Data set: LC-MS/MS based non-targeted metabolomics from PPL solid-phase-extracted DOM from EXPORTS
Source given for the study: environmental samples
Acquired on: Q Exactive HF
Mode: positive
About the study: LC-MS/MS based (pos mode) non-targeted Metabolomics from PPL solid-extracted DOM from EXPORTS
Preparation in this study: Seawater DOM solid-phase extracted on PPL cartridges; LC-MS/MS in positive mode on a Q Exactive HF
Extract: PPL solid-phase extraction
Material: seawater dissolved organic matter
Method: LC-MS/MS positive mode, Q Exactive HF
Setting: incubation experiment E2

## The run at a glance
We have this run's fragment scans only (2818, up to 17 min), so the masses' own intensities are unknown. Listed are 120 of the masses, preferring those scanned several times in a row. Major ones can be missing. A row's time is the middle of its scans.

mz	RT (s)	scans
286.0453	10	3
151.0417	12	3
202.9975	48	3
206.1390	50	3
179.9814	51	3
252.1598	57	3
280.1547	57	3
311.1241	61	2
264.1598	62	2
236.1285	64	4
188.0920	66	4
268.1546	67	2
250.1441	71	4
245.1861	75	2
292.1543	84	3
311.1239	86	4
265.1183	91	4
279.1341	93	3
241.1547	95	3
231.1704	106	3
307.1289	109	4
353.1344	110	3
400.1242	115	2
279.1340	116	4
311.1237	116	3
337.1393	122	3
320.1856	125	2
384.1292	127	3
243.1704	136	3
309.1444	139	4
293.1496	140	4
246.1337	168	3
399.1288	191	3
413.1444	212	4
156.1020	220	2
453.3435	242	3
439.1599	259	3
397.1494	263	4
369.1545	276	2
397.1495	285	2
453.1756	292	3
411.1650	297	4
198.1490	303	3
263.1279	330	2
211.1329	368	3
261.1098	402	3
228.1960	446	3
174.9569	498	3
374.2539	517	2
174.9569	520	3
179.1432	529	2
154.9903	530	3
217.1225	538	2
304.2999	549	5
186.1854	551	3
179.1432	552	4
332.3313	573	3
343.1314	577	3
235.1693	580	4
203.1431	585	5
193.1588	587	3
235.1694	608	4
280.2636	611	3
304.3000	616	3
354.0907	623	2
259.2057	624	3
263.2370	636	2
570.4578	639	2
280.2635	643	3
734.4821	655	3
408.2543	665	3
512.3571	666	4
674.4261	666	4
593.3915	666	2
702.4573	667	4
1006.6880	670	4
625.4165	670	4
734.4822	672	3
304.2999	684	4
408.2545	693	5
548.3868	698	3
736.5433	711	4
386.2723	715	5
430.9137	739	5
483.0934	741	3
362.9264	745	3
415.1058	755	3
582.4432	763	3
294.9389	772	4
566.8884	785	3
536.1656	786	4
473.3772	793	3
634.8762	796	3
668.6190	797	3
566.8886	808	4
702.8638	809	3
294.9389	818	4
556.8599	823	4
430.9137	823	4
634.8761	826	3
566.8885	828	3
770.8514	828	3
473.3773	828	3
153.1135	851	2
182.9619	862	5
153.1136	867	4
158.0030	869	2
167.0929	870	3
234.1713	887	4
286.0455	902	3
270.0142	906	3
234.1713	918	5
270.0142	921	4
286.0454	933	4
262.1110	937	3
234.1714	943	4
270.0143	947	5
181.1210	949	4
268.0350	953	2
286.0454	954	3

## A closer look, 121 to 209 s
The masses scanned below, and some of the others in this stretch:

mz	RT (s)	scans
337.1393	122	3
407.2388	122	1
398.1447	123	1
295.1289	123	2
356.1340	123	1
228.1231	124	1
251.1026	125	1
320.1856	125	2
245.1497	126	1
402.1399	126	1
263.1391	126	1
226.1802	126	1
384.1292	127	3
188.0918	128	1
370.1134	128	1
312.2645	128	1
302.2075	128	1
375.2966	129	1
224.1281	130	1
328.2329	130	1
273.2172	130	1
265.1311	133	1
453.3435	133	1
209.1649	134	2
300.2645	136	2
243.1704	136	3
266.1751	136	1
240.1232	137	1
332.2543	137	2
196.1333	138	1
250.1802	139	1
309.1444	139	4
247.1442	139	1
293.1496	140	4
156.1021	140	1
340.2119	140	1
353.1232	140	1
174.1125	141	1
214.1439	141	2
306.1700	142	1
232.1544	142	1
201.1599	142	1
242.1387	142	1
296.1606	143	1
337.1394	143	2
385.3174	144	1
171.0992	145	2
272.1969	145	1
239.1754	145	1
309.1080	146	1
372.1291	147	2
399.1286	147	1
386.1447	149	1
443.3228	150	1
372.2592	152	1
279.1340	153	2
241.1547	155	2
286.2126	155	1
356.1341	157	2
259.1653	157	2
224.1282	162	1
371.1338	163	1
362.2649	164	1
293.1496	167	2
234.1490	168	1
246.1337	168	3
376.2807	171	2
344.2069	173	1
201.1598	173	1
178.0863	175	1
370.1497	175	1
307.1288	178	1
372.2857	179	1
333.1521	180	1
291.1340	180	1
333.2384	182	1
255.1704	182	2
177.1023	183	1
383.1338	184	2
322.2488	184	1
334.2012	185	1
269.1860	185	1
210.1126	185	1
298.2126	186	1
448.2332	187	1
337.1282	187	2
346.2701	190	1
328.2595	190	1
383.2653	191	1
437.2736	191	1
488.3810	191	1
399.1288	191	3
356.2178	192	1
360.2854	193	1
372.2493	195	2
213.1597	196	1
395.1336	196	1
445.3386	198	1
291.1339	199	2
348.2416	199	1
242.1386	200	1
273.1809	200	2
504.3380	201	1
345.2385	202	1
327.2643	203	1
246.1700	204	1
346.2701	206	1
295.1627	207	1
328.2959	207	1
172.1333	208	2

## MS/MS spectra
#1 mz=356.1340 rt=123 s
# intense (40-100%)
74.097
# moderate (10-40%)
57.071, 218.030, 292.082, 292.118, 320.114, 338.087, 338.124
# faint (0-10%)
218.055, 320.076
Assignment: Composition C16H22NO8+; not identified further.
Peak assignments: 57.071 C4H9+ | 74.097 C4H12N+ | 218.030 C7H8NO7+ | 292.082 C14H14NO6+ | 292.118 C15H18NO5+ loss of CH2O2 + H2O | 320.114 C16H18NO6+ loss of 2 H2O | 338.124 C16H20NO7+ loss of H2O

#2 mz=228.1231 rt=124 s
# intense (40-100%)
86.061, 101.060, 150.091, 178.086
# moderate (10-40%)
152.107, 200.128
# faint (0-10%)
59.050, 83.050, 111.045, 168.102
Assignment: Composition C11H18NO4+; not identified further.
Peak assignments: 59.050 C3H7O+ | 83.050 C5H7O+ | 86.061 C4H8NO+ | 101.060 C5H9O2+ | 111.045 C6H7O2+ | 150.091 C9H12NO+ loss of C2H6O3 | 152.107 C9H14NO+ loss of C2H4O3 | 168.102 C9H14NO2+ loss of C2H4O2 | 178.086 C10H12NO2+ | 200.128 C10H18NO3+ loss of CO

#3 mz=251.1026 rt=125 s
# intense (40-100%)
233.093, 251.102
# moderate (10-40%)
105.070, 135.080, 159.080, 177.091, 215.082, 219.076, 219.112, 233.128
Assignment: Composition C12H15N2O4+; not identified further.
Peak assignments: 105.070 C8H9+ | 135.080 C9H11O+ | 159.080 C11H11O+ loss of CH4N2O3 | 177.091 C11H13O2+ loss of CH2N2O2 | 215.082 C12H11N2O2+ loss of 2 H2O | 219.076 C11H11N2O3+ loss of CH4O | 233.093 C12H13N2O3+ loss of H2O | 251.102 C12H15N2O4+ precursor

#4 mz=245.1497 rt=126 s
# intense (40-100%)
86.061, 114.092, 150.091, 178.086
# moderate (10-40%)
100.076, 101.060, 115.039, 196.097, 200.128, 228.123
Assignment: Composition C11H21N2O4+; not identified further.
Peak assignments: 86.061 C4H8NO+ | 100.076 C5H10NO+ | 101.060 C5H9O2+ | 114.092 C6H12NO+ | 115.039 C5H7O3+ | 150.091 C9H12NO+ | 178.086 C10H12NO2+ | 196.097 C10H14NO3+ | 200.128 C10H18NO3+ loss of CH3NO | 228.123 C11H18NO4+ loss of NH3

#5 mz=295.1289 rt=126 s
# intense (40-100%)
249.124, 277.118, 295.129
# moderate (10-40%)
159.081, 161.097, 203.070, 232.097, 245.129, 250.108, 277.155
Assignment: Composition C14H19N2O5+; not identified further.
Peak assignments: 159.081 C11H11O+ | 161.097 C11H13O+ | 203.070 C12H11O3+ loss of C2H8N2O2 | 232.097 C13H14NO3+ loss of CH5NO2 | 249.124 C13H17N2O3+ loss of CH2O2 | 250.108 C13H16NO4+ loss of CH3NO | 295.129 C14H19N2O5+ precursor

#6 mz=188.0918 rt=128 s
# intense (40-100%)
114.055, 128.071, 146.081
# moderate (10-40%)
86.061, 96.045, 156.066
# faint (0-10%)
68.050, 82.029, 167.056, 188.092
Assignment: C8H14NO4+; most likely C8H13NO4 as [M+H]+. No structure assigned.
Peak assignments: 68.050 C4H6N+ | 82.029 C4H4NO+ | 86.061 C4H8NO+ | 96.045 C5H6NO+ loss of C3H8O3 | 114.055 C5H8NO2+ loss of C3H6O2 | 128.071 C6H10NO2+ loss of C2H4O2 | 146.081 C6H12NO3+ loss of C2H2O | 156.066 C7H10NO3+ loss of CH4O | 188.092 C8H14NO4+ precursor
Chance of each structure for C8H13NO4 [M+H]+: methyl (2S,4R)-1-acetyl-4-hydroxypyrrolidine-2-carboxylate, COC(=O)C1CC(O)CN1C(C)=O: 9% | methyl (Z)-2-acetamido-4-methoxybut-2-enoate, COCC=C(NC(C)=O)C(=O)OC: 6% | not listed: 85%

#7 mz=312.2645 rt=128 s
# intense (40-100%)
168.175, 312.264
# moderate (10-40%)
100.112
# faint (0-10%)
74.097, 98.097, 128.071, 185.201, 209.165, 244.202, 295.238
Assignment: Composition C17H34N3O2+; not identified further.
Peak assignments: 74.097 C4H12N+ | 98.097 C6H12N+ | 100.112 C6H14N+ | 128.071 C6H10NO2+ | 168.175 C11H22N+ | 185.201 C11H25N2+ | 209.165 C12H21N2O+ | 244.202 C12H26N3O2+ loss of C5H8 | 295.238 C17H31N2O2+ loss of NH3 | 312.264 C17H34N3O2+ precursor

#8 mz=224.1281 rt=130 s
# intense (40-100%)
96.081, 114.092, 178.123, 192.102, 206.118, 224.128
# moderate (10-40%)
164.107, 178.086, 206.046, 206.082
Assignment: Composition C12H18NO3+; not identified further.
Peak assignments: 96.081 C6H10N+ | 114.092 C6H12NO+ | 164.107 C10H14NO+ loss of C2H4O2 | 178.086 C10H12NO2+ loss of C2H6O | 178.123 C11H16NO+ loss of CH2O2 | 192.102 C11H14NO2+ loss of CH4O | 206.118 C12H16NO2+ loss of H2O | 224.128 C12H18NO3+ precursor

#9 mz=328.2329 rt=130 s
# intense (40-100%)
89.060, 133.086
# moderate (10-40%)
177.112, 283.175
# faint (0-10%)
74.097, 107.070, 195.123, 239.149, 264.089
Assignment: C14H34NO7+; most likely C14H30O7 as [M+NH4]+. No structure assigned. Class: Organooxygen compounds.
Peak assignments: 89.060 C4H9O2+ | 133.086 C6H13O3+ | 177.112 C8H17O4+
Chance of each structure for C14H30O7 [M+NH4]+: CCOCCOCCOCCOCCOCCOCCO: 48% | CCC(O)COCCOCCOCCOCCOCCO: 3% | not listed: 49%

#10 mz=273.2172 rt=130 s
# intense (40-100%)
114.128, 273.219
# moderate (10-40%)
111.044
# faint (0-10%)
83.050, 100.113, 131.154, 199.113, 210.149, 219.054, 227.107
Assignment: C14H29N2O3+; most likely C14H28N2O3 as [M+H]+. No structure assigned. Class: Fatty Acyls.
Peak assignments: 83.050 C5H7O+ | 100.113 C6H14N+ | 111.044 C6H7O2+ | 114.128 C7H16N+ | 131.154 C7H19N2+ | 210.149 C12H20NO2+ | 273.219 C14H29N2O3+ precursor
Chance of each structure for C14H28N2O3 [M+H]+: CNCCCCCCNC(=O)CCCCCC(=O)O (in silico): 14% | not listed: 86%

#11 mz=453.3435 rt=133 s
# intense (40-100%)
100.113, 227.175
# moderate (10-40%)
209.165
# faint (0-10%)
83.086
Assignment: Composition C24H45N4O4+; not identified further.
Peak assignments: 100.113 C6H14N+ | 209.165 C12H21N2O+ | 227.175 C12H23N2O2+

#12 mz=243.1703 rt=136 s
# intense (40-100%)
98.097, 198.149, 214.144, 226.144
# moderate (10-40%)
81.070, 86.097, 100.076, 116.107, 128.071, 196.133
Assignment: Composition C12H23N2O3+; not identified further.
Peak assignments: 81.070 C6H9+ | 86.097 C5H12N+ | 98.097 C6H12N+ | 100.076 C5H10NO+ | 116.107 C6H14NO+ | 128.071 C6H10NO2+ | 196.133 C11H18NO2+ loss of CH5NO | 198.149 C11H20NO2+ loss of CH3NO | 214.144 C11H20NO3+ loss of CH3N | 226.144 C12H20NO3+ loss of NH3

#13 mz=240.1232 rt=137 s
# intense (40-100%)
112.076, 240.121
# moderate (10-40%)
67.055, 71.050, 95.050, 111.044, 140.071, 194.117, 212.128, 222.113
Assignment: Composition C12H18NO4+; not identified further.
Peak assignments: 67.055 C5H7+ | 71.050 C4H7O+ | 95.050 C6H7O+ | 111.044 C6H7O2+ | 112.076 C6H10NO+ | 140.071 C7H10NO2+ | 212.128 C11H18NO3+ loss of CO | 222.113 C12H16NO3+ loss of H2O | 240.121 C12H18NO4+ precursor

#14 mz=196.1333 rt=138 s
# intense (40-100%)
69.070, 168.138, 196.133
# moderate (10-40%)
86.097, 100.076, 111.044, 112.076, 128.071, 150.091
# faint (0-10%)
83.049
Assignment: Composition C11H18NO2+; not identified further.
Peak assignments: 69.070 C5H9+ | 83.049 C5H7O+ | 86.097 C5H12N+ | 100.076 C5H10NO+ loss of C6H8O | 111.044 C6H7O2+ loss of C5H11N | 112.076 C6H10NO+ loss of C5H8O | 128.071 C6H10NO2+ loss of C5H8 | 150.091 C9H12NO+ loss of C2H6O | 168.138 C10H18NO+ loss of CO | 196.133 C11H18NO2+ precursor

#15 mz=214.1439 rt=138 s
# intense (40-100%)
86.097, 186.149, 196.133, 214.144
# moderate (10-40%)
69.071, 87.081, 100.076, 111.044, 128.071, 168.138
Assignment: Composition C11H20NO3+; not identified further.
Peak assignments: 69.071 C5H9+ | 86.097 C5H12N+ | 87.081 C5H11O+ | 100.076 C5H10NO+ | 111.044 C6H7O2+ | 128.071 C6H10NO2+ loss of C5H10O | 168.138 C10H18NO+ loss of CH2O2 | 186.149 C10H20NO2+ loss of CO | 196.133 C11H18NO2+ loss of H2O | 214.144 C11H20NO3+ precursor

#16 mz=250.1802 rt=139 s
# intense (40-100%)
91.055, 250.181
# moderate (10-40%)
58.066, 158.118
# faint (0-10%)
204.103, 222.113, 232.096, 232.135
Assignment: C15H24NO2+; most likely C15H24NO2 as [M]+. No structure assigned.
Peak assignments: 58.066 C3H8N+ | 91.055 C7H7+ | 158.118 C8H16NO2+ loss of C7H8 | 250.181 C15H24NO2+ precursor
Chance of each structure: C[N+](C)(CCCCCC(=O)O)Cc1ccccc1 as [M]+ (in silico): 21% | 8-(benzylamino)octanoic acid, O=C(O)CCCCCCCNCc1ccccc1 as [M+H]+: 3% | not listed: 76%

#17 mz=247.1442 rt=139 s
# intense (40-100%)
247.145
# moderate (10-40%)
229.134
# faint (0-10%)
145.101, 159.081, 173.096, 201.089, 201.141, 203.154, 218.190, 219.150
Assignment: Composition C14H19N2O2+; not identified further.
Peak assignments: 145.101 C11H13+ | 159.081 C11H11O+ loss of C3H8N2O | 203.154 C13H19N2+ loss of CO2 | 219.150 C13H19N2O+ loss of CO | 229.134 C14H17N2O+ loss of H2O | 247.145 C14H19N2O2+ precursor

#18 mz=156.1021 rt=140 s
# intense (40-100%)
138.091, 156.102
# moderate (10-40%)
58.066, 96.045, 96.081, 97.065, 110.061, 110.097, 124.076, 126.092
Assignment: Composition C8H14NO2+; not identified further.
Peak assignments: 58.066 C3H8N+ loss of C5H6O2 | 96.045 C5H6NO+ loss of C3H8O | 96.081 C6H10N+ loss of C2H4O2 | 97.065 C6H9O+ loss of C2H5NO | 110.061 C6H8NO+ loss of C2H6O | 110.097 C7H12N+ loss of CH2O2 | 124.076 C7H10NO+ loss of CH4O | 126.092 C7H12NO+ loss of CH2O | 138.091 C8H12NO+ loss of H2O | 156.102 C8H14NO2+ precursor

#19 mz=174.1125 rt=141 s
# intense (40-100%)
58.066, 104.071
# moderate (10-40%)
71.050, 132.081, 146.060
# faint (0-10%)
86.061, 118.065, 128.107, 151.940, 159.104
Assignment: C8H16NO3+; most likely C8H15NO3 as [M+H]+. No structure assigned. Class: Carboxylic acids and derivatives.
Peak assignments: 58.066 C3H8N+ | 71.050 C4H7O+ | 86.061 C4H8NO+ loss of C4H8O2 | 104.071 C4H10NO2+ loss of C4H6O | 128.107 C7H14NO+ loss of CH2O2

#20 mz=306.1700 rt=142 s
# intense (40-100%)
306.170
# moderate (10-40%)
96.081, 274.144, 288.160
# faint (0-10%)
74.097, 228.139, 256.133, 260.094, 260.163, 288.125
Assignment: C17H24NO4+; most likely C17H23NO4 as [M+H]+. No structure assigned.
Peak assignments: 74.097 C4H12N+ | 96.081 C6H10N+ | 228.139 C15H18NO+ loss of C2H6O3 | 256.133 C16H18NO2+ | 274.144 C16H20NO3+ loss of CH4O | 288.160 C17H22NO3+ loss of H2O | 306.170 C17H24NO4+ precursor

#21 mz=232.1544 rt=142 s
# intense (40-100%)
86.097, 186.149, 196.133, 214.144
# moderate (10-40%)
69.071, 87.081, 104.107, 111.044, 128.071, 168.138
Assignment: Composition C11H22NO4+; not identified further.
Peak assignments: 69.071 C5H9+ | 86.097 C5H12N+ | 87.081 C5H11O+ | 104.107 C5H14NO+ | 111.044 C6H7O2+ | 128.071 C6H10NO2+ | 168.138 C10H18NO+ loss of CH2O2 + H2O | 186.149 C10H20NO2+ loss of CH2O2 | 196.133 C11H18NO2+ loss of 2 H2O | 214.144 C11H20NO3+ loss of H2O

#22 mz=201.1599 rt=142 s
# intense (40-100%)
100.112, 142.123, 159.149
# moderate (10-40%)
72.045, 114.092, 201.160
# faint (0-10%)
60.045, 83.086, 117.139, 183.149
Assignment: C10H20N2O2, seen as [M+H]+. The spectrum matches N,n'-diacetyl-1,6-diaminohexane, CC(=O)NCCCCCCNC(C)=O (MSI level 2). Class: Organic acids and derivatives > Carboxylic acids and derivatives.
Peak assignments: 60.045 C2H6NO+ | 72.045 C3H6NO+ | 83.086 C6H11+ | 100.112 C6H14N+ | 117.139 C6H17N2+ loss of C4H4O2 | 142.123 C8H16NO+ (*CCCCCCNC(C)=O) | 159.149 C8H19N2O+ loss of C2H2O | 183.149 C10H19N2O+ loss of H2O | 201.160 C10H21N2O2+ precursor

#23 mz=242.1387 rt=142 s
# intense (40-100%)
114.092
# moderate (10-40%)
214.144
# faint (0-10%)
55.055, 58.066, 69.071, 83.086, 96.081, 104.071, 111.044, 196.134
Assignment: Composition C12H20NO4+; not identified further.
Peak assignments: 69.071 C5H9+ | 83.086 C6H11+ | 96.081 C6H10N+ | 114.092 C6H12NO+ | 214.144 C11H20NO3+ loss of CO

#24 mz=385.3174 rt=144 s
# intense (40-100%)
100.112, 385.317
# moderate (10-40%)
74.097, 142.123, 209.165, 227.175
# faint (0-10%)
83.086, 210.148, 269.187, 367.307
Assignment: C20H41N4O3+; most likely C20H40N4O3 as [M+H]+. No structure assigned.
Peak assignments: 74.097 C4H12N+ | 83.086 C6H11+ | 100.112 C6H14N+ | 142.123 C8H16NO+ | 209.165 C12H21N2O+ | 210.148 C10H18N4O+• | 269.187 C14H25N2O3+ | 367.307 C20H39N4O2+ loss of H2O | 385.317 C20H41N4O3+ precursor

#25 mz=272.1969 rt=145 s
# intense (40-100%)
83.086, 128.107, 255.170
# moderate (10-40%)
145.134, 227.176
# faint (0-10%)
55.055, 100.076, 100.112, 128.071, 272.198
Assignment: Composition C13H26N3O3+; not identified further. Class: Carboxylic acids and derivatives.
Peak assignments: 55.055 C4H7+ | 83.086 C6H11+ | 100.076 C5H10NO+ | 100.112 C6H14N+ | 128.071 C6H10NO2+ | 128.107 C7H14NO+ | 145.134 C7H17N2O+ | 227.176 C12H23N2O2+ loss of CH3NO | 255.170 C13H23N2O3+ loss of NH3 | 272.198 C13H26N3O3+ precursor

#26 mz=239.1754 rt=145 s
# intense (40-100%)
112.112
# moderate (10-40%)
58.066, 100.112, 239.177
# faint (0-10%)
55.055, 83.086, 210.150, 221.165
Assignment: Composition C13H23N2O2+; not identified further.
Peak assignments: 58.066 C3H8N+ | 100.112 C6H14N+ | 112.112 C7H14N+ | 221.165 C13H21N2O+ loss of H2O | 239.177 C13H23N2O2+ precursor

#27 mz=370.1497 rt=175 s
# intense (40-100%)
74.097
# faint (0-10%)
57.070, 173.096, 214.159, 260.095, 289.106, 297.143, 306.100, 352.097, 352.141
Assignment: Tentative composition C17H24NO8+. A better scan would help confirm this.
Peak assignments: 57.070 C4H9+ | 74.097 C4H12N+ | 173.096 C12H13O+ | 214.159 C15H20N+ | 352.141 C17H22NO7+ loss of H2O

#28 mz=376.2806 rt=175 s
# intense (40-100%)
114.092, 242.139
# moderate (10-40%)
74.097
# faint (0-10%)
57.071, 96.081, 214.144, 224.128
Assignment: Ranked ion formulas (unconfirmed): C18H38N3O5+ 0.69. Assuming C18H38N3O5+: fragment formulas: 214.144 C11H20NO3+, 114.092 C6H12NO+, 74.097 C4H12N+.

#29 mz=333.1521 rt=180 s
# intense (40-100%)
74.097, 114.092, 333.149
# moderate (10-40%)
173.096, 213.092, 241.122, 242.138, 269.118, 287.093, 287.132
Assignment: By mass alone: 114.092 C6H12NO+, 74.097 C4H12N+.

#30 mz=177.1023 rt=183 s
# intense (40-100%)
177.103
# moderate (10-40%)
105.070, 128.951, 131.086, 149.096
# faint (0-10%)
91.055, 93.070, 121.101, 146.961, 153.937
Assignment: Tentative composition C10H13N2O+.

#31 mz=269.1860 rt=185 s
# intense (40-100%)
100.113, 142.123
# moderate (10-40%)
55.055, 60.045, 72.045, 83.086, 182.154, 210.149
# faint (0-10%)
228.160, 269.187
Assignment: Tentative composition C14H25N2O3+.
Peak assignments: 55.055 C4H7+ | 60.045 C2H6NO+ | 72.045 C3H6NO+ | 83.086 C6H11+ | 100.113 C6H14N+ | 142.123 C8H16NO+ | 182.154 C11H20NO+ loss of C3H5NO2 | 210.149 C12H20NO2+ loss of C2H5NO | 228.160 C12H22NO3+ loss of C2H3N | 269.187 C14H25N2O3+ precursor

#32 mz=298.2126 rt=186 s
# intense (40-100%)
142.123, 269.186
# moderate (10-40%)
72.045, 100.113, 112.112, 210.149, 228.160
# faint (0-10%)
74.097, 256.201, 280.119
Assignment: C15H28N3O3+; most likely C15H27N3O3 as [M+H]+. No structure assigned. A better scan would help confirm this.
Peak assignments: 72.045 C3H6NO+ | 74.097 C4H12N+ | 100.113 C6H14N+ | 112.112 C7H14N+ | 142.123 C8H16NO+ | 210.149 C12H20NO2+ loss of C3H8N2O | 228.160 C12H22NO3+ loss of C3H6N2 | 269.186 C14H25N2O3+ loss of CH3N

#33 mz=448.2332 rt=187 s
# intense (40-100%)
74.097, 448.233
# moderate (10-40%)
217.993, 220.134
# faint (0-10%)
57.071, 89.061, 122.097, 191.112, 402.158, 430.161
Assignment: By mass alone: 122.097 C8H12N+, 74.097 C4H12N+.

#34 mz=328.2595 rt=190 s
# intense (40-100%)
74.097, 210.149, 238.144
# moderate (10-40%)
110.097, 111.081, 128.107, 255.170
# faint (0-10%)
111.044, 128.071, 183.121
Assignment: C17H34N3O3+; most likely C17H33N3O3 as [M+H]+. No structure assigned. A better scan would help confirm this.
Peak assignments: 74.097 C4H12N+ | 110.097 C7H12N+ | 111.044 C6H7O2+ | 111.081 C7H11O+ | 128.071 C6H10NO2+ | 128.107 C7H14NO+ | 210.149 C12H20NO2+ | 255.170 C13H23N2O3+ loss of C4H11N
Chance of each structure for C17H33N3O3 [M+H]+: CCCCC(=O)NCCCCCC(=O)NCCCCCC(N)=O (in silico): 11% | not listed: 89%

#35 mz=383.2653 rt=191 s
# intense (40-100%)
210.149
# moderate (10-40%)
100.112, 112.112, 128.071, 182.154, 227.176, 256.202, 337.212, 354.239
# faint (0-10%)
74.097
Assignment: C19H35N4O4+; most likely C19H34N4O4 as [M+H]+. No structure assigned.
Peak assignments: 74.097 C4H12N+ | 100.112 C6H14N+ | 112.112 C7H14N+ | 128.071 C6H10NO2+ | 182.154 C11H20NO+ | 210.149 C12H20NO2+ | 227.176 C12H23N2O2+ | 256.202 C13H26N3O2+ | 337.212 C18H29N2O4+ loss of CH6N2

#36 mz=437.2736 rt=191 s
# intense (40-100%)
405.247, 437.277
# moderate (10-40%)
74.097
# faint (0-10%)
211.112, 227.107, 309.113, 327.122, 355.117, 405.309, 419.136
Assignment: Tentative composition C20H38N4NaO5+. This ion alone may not settle the call.

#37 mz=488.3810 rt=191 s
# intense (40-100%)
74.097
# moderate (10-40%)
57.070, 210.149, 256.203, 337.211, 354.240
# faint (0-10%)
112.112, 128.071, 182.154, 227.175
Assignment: Tentative composition C24H50N5O5+. This ion alone may not settle the call.
Peak assignments: 57.070 C4H9+ | 74.097 C4H12N+ | 112.112 C7H14N+ | 128.071 C6H10NO2+ | 210.149 C12H20NO2+ | 256.203 C13H26N3O2+ | 354.240 C20H34O5+•

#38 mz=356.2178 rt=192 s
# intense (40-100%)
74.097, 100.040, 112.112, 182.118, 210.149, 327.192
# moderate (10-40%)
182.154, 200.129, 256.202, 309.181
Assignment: Tentative composition C17H30N3O5+.
Peak assignments: 74.097 C4H12N+ | 100.040 C4H6NO2+ | 112.112 C7H14N+ | 182.118 C10H16NO2+ | 182.154 C11H20NO+ | 200.129 C10H18NO3+ | 210.149 C12H20NO2+ | 327.192 C16H27N2O5+ loss of CH3N

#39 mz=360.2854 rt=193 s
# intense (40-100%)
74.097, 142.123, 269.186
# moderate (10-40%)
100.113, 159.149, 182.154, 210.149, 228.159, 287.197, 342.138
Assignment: C18H38N3O4+; most likely C18H34N2O4 as [M+NH4]+. No structure assigned. A better scan would help confirm this.
Peak assignments: 74.097 C4H12N+ | 100.113 C6H14N+ | 142.123 C8H16NO+ | 159.149 C8H19N2O+ | 182.154 C11H20NO+ | 228.159 C12H22NO3+ | 287.197 C14H27N2O4+ loss of C4H11N

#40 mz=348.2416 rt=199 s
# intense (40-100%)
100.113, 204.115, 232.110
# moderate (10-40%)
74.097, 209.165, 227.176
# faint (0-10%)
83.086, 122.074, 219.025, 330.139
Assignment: By mass alone: 100.113 C6H14N+, 83.086 C6H11+, 74.097 C4H12N+.

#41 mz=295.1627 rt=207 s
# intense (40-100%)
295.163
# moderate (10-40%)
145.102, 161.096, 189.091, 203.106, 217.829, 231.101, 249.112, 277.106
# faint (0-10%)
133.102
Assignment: C13H24N2NaO4+; most likely C13H24N2O4 as [M+Na]+. No structure assigned. Class: Fatty Acyls. This ion alone may not settle the call.
Peak assignments: 133.102 C10H13+ | 145.102 C11H13+ | 161.096 C11H13O+ | 189.091 C12H13O2+ | 295.163 C13H24N2NaO4+ precursor

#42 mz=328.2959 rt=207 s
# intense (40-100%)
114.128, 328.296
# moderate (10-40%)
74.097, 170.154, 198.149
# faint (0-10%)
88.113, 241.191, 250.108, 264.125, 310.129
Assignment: C18H38N3O2+; most likely C18H37N3O2 as [M+H]+. No structure assigned.
Peak assignments: 74.097 C4H12N+ | 88.113 C5H14N+ | 114.128 C7H16N+ | 170.154 C10H20NO+ | 198.149 C11H20NO2+ | 328.296 C18H38N3O2+ precursor
Chance of each structure for C18H37N3O2 [M+H]+: CCCCCNC(=O)CCCCC(=O)NCCCCCCNC (in silico): 11% | not listed: 89%

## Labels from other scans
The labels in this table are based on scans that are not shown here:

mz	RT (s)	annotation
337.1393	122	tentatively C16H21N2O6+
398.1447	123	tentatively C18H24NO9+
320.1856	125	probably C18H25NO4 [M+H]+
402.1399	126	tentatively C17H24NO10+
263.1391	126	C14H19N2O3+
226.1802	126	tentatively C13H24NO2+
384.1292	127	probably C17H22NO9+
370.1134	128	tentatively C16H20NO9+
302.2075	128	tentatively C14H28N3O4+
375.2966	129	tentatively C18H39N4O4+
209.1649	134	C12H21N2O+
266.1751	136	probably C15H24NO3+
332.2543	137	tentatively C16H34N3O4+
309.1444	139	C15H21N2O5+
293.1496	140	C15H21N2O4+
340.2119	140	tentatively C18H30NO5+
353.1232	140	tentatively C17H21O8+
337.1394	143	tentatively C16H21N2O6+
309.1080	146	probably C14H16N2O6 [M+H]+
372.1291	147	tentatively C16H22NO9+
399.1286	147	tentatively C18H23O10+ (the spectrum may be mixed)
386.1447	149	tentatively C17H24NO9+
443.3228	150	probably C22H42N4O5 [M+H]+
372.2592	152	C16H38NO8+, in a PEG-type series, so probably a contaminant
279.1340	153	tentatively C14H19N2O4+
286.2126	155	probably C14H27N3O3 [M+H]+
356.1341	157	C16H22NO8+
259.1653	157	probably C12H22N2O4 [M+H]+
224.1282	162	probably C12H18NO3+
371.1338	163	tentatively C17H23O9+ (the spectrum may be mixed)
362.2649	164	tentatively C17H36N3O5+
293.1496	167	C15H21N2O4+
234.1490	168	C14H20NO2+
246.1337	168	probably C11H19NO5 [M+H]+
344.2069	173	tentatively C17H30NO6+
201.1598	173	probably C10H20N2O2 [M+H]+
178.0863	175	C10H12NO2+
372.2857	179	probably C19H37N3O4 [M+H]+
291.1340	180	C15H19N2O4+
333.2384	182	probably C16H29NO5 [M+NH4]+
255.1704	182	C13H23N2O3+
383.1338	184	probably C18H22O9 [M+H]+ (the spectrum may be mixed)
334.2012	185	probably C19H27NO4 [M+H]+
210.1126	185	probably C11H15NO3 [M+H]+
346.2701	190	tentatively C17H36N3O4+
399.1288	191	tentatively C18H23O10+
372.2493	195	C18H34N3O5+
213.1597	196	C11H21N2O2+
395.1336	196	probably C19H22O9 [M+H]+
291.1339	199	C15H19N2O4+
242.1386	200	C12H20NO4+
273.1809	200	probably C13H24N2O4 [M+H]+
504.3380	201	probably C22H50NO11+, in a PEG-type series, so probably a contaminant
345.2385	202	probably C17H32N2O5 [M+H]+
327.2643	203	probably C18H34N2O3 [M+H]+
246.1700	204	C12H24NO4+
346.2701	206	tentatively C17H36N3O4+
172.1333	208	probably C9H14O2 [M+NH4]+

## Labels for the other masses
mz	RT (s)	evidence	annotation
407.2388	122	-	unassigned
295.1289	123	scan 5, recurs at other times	C14H19N2O5+ (perhaps background, or a peak's tail)
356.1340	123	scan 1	C16H22NO8+
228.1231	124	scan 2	C11H18NO4+
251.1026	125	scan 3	C12H15N2O4+
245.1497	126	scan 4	C11H21N2O4+
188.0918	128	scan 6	probably C8H13NO4 [M+H]+
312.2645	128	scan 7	C17H34N3O2+
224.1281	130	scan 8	C12H18NO3+
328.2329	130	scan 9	probably C14H30O7 [M+NH4]+, in a PEG-type series, so probably a contaminant
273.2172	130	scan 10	probably C14H28N2O3 [M+H]+
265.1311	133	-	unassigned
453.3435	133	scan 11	C24H45N4O4+
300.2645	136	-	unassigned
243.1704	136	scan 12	C12H23N2O3+
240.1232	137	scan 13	C12H18NO4+
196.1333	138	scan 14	C11H18NO2+
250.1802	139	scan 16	probably C15H24NO2 [M]+
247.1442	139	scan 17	C14H19N2O2+
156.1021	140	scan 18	C8H14NO2+
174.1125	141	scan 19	probably C8H15NO3 [M+H]+
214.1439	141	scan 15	C11H20NO3+
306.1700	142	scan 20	probably C17H23NO4 [M+H]+
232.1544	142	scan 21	C11H22NO4+
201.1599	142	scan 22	putatively N,n'-diacetyl-1,6-diaminohexane, C10H20N2O2 [M+H]+
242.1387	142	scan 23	C12H20NO4+
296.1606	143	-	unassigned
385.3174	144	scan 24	probably C20H40N4O3 [M+H]+
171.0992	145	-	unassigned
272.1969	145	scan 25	C13H26N3O3+
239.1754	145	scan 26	C13H23N2O2+
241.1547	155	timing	probably [M+H-H2O]+ of the molecule that gives 259.1653 (C12H22N2O4)
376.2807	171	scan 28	unassigned
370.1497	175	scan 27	tentatively C17H24NO8+
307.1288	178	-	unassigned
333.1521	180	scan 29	unassigned
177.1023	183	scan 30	tentatively C10H13N2O+
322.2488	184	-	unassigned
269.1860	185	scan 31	tentatively C14H25N2O3+
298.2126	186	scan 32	probably C15H27N3O3 [M+H]+
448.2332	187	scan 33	unassigned
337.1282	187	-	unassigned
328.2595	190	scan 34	probably C17H33N3O3 [M+H]+
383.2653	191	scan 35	probably C19H34N4O4 [M+H]+
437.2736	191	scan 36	tentatively C20H38N4NaO5+
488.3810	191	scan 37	tentatively C24H50N5O5+
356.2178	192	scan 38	tentatively C17H30N3O5+
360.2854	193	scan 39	probably C18H34N2O4 [M+NH4]+
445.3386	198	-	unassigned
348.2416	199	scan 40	unassigned
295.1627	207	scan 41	probably C13H24N2O4 [M+Na]+
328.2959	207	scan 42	probably C18H37N3O2 [M+H]+

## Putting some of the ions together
- At 157 s, 2 masses probably come from one molecule, C12H22N2O4: 259.1653 [M+H]+ and 241.1547 [M+H-H2O]+.